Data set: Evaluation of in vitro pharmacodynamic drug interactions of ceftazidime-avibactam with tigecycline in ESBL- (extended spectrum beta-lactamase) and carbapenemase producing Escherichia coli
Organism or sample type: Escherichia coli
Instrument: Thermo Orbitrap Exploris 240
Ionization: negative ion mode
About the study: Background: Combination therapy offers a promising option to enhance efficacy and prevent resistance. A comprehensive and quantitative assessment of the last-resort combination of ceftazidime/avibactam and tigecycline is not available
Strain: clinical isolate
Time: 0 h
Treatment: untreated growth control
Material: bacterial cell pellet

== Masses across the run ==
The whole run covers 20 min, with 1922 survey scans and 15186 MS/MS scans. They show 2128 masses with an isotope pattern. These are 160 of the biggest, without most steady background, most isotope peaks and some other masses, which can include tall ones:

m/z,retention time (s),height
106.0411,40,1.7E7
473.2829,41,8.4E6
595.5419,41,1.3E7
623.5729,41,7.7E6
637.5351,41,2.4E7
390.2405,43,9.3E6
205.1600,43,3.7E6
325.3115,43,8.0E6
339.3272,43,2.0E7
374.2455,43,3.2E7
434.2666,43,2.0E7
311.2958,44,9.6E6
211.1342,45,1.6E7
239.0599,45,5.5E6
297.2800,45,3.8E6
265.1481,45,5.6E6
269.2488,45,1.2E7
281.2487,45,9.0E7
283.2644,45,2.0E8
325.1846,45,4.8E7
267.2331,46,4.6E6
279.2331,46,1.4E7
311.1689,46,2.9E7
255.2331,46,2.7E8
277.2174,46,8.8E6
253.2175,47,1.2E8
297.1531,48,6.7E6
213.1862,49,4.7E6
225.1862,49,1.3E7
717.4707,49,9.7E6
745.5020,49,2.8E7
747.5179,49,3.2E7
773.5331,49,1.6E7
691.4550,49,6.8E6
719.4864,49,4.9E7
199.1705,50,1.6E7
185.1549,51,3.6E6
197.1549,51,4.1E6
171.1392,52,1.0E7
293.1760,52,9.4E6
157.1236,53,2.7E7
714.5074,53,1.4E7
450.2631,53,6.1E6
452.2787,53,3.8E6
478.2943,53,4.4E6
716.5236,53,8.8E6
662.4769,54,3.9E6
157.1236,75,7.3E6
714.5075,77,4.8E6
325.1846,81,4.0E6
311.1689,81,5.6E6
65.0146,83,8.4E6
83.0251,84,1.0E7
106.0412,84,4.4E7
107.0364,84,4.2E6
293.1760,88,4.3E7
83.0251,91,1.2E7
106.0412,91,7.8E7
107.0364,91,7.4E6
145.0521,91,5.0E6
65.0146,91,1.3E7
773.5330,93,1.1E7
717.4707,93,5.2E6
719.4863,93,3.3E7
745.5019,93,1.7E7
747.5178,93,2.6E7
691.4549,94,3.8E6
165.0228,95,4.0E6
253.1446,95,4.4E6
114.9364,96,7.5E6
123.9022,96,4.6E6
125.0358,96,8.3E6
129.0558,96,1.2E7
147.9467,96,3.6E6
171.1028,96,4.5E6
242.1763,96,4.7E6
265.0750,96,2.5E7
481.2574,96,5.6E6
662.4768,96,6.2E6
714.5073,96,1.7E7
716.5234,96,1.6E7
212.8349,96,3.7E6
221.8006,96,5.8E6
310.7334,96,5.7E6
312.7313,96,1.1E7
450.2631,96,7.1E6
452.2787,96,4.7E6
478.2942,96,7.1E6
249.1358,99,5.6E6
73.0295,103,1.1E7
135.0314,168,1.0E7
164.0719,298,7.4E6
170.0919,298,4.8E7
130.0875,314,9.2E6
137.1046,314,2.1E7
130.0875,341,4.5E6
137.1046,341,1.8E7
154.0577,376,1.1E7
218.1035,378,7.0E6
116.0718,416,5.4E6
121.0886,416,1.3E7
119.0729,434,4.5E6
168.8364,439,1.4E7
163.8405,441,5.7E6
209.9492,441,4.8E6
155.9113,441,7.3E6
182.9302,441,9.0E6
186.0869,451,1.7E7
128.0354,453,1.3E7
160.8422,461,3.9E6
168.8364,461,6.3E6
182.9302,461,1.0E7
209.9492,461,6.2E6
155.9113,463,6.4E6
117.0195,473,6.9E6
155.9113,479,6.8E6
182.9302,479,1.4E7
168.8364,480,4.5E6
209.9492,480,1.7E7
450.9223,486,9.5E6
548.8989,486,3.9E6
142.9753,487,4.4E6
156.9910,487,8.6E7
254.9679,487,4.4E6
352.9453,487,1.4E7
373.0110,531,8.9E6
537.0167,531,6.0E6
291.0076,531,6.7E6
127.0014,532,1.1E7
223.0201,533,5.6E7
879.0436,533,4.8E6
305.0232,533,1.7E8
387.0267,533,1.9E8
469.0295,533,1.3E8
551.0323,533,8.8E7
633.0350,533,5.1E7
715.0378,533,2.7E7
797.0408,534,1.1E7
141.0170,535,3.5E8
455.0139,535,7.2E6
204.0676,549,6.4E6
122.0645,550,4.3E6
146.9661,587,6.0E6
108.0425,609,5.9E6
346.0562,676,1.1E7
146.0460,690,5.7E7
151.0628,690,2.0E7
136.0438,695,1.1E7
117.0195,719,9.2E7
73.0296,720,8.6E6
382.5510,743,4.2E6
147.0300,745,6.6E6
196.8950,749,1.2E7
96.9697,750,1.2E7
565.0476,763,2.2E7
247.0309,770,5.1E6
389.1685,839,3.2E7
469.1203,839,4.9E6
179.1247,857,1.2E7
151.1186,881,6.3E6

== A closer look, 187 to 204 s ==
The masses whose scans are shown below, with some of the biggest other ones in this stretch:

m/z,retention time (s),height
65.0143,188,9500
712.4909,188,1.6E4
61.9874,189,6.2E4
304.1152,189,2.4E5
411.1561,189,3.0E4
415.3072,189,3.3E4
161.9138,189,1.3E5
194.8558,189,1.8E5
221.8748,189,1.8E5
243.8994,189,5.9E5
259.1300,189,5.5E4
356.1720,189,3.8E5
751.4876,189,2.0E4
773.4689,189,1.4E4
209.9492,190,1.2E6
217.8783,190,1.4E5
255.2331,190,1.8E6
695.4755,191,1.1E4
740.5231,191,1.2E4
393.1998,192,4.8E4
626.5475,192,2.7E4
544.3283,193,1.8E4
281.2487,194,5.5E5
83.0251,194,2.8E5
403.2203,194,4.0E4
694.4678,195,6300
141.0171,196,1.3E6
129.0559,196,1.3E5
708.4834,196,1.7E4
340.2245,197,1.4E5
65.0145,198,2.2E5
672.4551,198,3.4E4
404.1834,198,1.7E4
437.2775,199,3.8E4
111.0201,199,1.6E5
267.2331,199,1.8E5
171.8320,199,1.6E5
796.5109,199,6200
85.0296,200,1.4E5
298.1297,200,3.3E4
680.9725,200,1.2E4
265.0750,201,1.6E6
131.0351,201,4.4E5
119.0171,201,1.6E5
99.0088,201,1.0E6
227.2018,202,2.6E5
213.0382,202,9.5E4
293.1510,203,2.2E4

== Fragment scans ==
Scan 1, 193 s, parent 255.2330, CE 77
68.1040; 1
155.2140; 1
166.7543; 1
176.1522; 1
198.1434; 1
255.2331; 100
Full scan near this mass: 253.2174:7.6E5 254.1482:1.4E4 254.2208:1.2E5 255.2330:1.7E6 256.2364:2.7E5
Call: The ion is C16H31O2-. A better scan would help confirm this.

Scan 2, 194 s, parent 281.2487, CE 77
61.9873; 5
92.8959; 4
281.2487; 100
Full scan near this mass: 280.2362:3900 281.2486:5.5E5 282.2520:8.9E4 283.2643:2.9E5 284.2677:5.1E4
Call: Best ion formula, uncertain: C18H33O2-. Possibly formed in the source.

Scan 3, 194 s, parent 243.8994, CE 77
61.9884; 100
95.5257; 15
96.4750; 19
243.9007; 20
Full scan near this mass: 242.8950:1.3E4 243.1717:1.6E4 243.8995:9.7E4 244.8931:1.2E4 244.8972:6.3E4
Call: Reads as inorganic or metal-containing ion. A better scan would help confirm this. (p = 0.78)

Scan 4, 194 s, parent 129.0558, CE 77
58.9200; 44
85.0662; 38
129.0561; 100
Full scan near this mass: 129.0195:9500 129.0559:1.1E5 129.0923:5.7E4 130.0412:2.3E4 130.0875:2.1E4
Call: The ion is C6H9O3-. A better scan would help confirm this.

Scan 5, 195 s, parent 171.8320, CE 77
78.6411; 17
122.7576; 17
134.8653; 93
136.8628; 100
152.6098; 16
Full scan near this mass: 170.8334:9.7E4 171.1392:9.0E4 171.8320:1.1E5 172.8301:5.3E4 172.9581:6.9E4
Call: Reads as inorganic or metal-containing ion. A better scan would help confirm this. (p = 0.78)

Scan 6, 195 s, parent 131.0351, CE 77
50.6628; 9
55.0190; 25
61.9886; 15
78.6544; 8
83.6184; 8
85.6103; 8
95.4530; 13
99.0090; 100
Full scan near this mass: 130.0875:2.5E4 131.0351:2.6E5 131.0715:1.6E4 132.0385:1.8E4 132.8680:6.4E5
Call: The ion is C5H7O4-. (p = 1.00).
Annotated peaks:
55.0190 = C3H3O- (loss of C2H4O3)
99.0090 = C4H3O3- (loss of CH4O)

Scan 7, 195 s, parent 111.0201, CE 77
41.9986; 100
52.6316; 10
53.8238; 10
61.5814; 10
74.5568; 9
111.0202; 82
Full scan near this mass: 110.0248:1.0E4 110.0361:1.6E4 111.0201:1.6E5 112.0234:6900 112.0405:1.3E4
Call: The ion is C4H3N2O2-. A better scan would help confirm this. (p = 0.98).
Annotated peaks:
41.9986 = CNO- (loss of C3H3NO)
111.0202 = precursor

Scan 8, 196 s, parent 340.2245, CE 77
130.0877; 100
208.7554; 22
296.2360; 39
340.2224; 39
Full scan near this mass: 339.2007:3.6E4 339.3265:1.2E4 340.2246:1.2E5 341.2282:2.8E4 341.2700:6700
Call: Likely formula C17H31N3O4 ([M-H]-, ion C17H30N3O4-). (p = 0.89).
Annotated peaks:
130.0877 = C6H12NO2-
340.2224 = precursor
Ranked candidates for C17H31N3O4 [M-H]-:
CC(C)CC(NC(=O)C1CCN(C(=O)C(N)C(C)C)CC1)C(=O)O, p=0.28
CCC(C)C(NC(=O)C1CCC(CNC(=O)C(C)N)CC1)C(=O)O, p=0.12
diprotin A, CCC(C)C(N)C(=O)N1CCCC1C(=O)NC(C(=O)O)C(C)CC, p=0.09
CC(C)CC(NC(=O)C1CCC(CNC(=O)C(C)N)CC1)C(=O)O, p=0.06
Pro-Ile-Ile, CCC(C)C(NC(=O)C(NC(=O)C1CCCN1)C(C)CC)C(=O)O, p=0.04
not listed, p=0.41

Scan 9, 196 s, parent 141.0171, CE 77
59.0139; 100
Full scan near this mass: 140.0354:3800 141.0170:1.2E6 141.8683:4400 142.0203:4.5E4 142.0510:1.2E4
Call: Best ion formula, uncertain: C4H6NaO4-. Another ion of the same compound would help confirm this. (p = 0.83).
Annotated peaks:
59.0139 = C2H3O2- (loss of C2H3NaO2)

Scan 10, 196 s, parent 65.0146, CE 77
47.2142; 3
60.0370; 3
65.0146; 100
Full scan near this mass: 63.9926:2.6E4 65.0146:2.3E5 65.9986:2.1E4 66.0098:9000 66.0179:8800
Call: Best ion formula, uncertain: C3HN2-. A better scan would help confirm this.

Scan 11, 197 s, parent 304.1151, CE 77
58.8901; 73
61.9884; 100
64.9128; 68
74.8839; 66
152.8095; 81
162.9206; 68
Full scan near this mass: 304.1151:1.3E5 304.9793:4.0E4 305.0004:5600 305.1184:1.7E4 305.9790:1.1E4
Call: Best ion formula, uncertain: C11H18N3O7-. A better scan would help confirm this. Some main peaks are unassigned, so the spectrum may be mixed.

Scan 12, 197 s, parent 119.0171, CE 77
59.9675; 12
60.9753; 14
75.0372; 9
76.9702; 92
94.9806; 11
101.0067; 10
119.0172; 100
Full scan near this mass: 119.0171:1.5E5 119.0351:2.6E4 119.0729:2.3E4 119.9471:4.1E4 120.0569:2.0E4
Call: Best ion formula, uncertain: C4H7O2S-. (p = 0.51).
Annotated peaks:
60.9753 = CHOS- (loss of C3H6O)
76.9702 = CHO2S- (loss of C3H6)
101.0067 = C4H5OS- (loss of H2O)
119.0172 = precursor

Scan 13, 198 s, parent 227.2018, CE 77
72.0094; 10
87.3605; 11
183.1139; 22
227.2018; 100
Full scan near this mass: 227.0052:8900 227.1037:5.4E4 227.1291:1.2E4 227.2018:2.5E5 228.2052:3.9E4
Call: The ion is C14H27O2-. A better scan would help confirm this.

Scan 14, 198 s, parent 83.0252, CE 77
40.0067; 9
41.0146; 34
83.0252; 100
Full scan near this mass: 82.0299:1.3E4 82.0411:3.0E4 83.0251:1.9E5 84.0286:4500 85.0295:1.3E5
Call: Likely formula C3H4N2O ([M-H]-, ion C3H3N2O-). (p = 0.98).
Ranked candidates for C3H4N2O [M-H]-:
N-cyanoacetamide, CC(=O)NC#N, p=0.45
not listed, p=0.55

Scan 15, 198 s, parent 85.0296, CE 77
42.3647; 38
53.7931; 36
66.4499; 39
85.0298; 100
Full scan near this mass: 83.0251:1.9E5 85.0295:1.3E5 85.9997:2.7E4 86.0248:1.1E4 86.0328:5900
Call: Best ion formula, uncertain: C4H5O2-. A better scan would help confirm this. Some main peaks are unassigned, so the spectrum may be mixed.

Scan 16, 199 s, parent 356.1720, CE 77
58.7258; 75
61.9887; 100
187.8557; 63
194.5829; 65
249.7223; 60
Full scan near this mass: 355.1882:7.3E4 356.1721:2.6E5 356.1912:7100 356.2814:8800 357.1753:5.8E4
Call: Best ion formula, uncertain: C17H26NO7-. A better scan would help confirm this. Some main peaks are unassigned, so the spectrum may be mixed.

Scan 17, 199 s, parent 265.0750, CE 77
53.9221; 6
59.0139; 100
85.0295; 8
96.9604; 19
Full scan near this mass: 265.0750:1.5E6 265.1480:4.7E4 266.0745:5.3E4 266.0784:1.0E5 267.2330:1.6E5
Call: Likely formula C10H18O6S ([M-H]-, ion C10H17O6S-). A better scan would help confirm this. (p = 0.79).
Annotated peaks:
59.0139 = C2H3O2-
85.0295 = C4H5O2-
96.9604 = HO4S-

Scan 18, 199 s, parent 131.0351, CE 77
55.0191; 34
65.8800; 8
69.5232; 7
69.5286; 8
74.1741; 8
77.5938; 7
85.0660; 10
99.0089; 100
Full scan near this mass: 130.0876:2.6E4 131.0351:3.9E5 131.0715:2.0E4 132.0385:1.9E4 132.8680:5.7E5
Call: The ion is C5H7O4-. (p = 1.00).
Annotated peaks:
55.0191 = C3H3O- (loss of C2H4O3)
99.0089 = C4H3O3- (loss of CH4O)

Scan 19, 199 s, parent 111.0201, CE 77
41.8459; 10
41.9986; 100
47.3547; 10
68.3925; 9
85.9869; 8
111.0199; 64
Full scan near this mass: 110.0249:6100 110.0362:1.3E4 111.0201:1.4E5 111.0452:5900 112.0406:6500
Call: The ion is C4H3N2O2-. A better scan would help confirm this. (p = 0.98).
Annotated peaks:
41.9986 = CNO- (loss of C3H3NO)
111.0199 = precursor

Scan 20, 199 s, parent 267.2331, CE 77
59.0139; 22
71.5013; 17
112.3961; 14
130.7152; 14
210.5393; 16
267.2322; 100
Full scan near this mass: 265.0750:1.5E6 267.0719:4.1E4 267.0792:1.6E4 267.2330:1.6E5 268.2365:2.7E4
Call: Best ion formula, uncertain: C17H31O2-. A better scan would help confirm this.

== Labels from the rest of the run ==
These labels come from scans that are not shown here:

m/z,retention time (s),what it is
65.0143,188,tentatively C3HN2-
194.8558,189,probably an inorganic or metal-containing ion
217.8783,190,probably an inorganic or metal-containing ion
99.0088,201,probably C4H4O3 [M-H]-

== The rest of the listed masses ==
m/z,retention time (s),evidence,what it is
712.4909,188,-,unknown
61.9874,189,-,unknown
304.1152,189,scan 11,tentatively C11H18N3O7- (the spectrum may be mixed)
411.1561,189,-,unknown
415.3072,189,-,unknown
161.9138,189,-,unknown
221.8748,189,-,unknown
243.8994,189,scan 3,probably an inorganic or metal-containing ion
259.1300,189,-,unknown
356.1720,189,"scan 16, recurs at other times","tentatively C17H26NO7- (the spectrum may be mixed) (perhaps background, or a peak's tail)"
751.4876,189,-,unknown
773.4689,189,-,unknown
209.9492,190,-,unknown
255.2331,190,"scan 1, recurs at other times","probably C16H31O2- (perhaps background, or a peak's tail)"
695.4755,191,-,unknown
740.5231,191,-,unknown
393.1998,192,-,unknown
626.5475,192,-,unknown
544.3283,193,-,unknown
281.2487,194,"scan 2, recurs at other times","tentatively C18H33O2- (perhaps background, or a peak's tail)"
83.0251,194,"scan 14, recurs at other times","probably C3H4N2O [M-H]- (perhaps background, or a peak's tail)"
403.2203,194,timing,probably [M+NO3]- of the molecule that gives 340.2245 (C17H31N3O4)
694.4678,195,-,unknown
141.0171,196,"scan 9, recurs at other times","tentatively C4H6NaO4- (perhaps background, or a peak's tail)"
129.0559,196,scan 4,probably C6H9O3-
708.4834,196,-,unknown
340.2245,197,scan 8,probably C17H31N3O4 [M-H]-
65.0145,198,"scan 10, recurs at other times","tentatively C3HN2- (perhaps background, or a peak's tail)"
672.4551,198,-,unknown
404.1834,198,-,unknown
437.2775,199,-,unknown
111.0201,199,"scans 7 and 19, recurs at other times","probably C4H3N2O2- (perhaps background, or a peak's tail)"
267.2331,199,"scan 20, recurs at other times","tentatively C17H31O2- (perhaps background, or a peak's tail)"
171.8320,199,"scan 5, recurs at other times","probably an inorganic or metal-containing ion (perhaps background, or a peak's tail)"
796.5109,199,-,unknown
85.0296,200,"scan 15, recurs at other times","tentatively C4H5O2- (the spectrum may be mixed) (perhaps background, or a peak's tail)"
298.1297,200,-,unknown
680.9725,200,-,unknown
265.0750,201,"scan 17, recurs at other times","probably C10H18O6S [M-H]- (perhaps background, or a peak's tail)"
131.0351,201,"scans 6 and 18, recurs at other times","C5H7O4- (perhaps background, or a peak's tail)"
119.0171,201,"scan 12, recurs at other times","tentatively C4H7O2S- (perhaps background, or a peak's tail)"
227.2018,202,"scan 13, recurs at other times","probably C14H27O2- (perhaps background, or a peak's tail)"
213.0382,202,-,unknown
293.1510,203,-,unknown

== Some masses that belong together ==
- At 197 s, 2 masses probably come from one molecule, C17H31N3O4: 340.2245 [M-H]- and 403.2203 [M+NO3]-.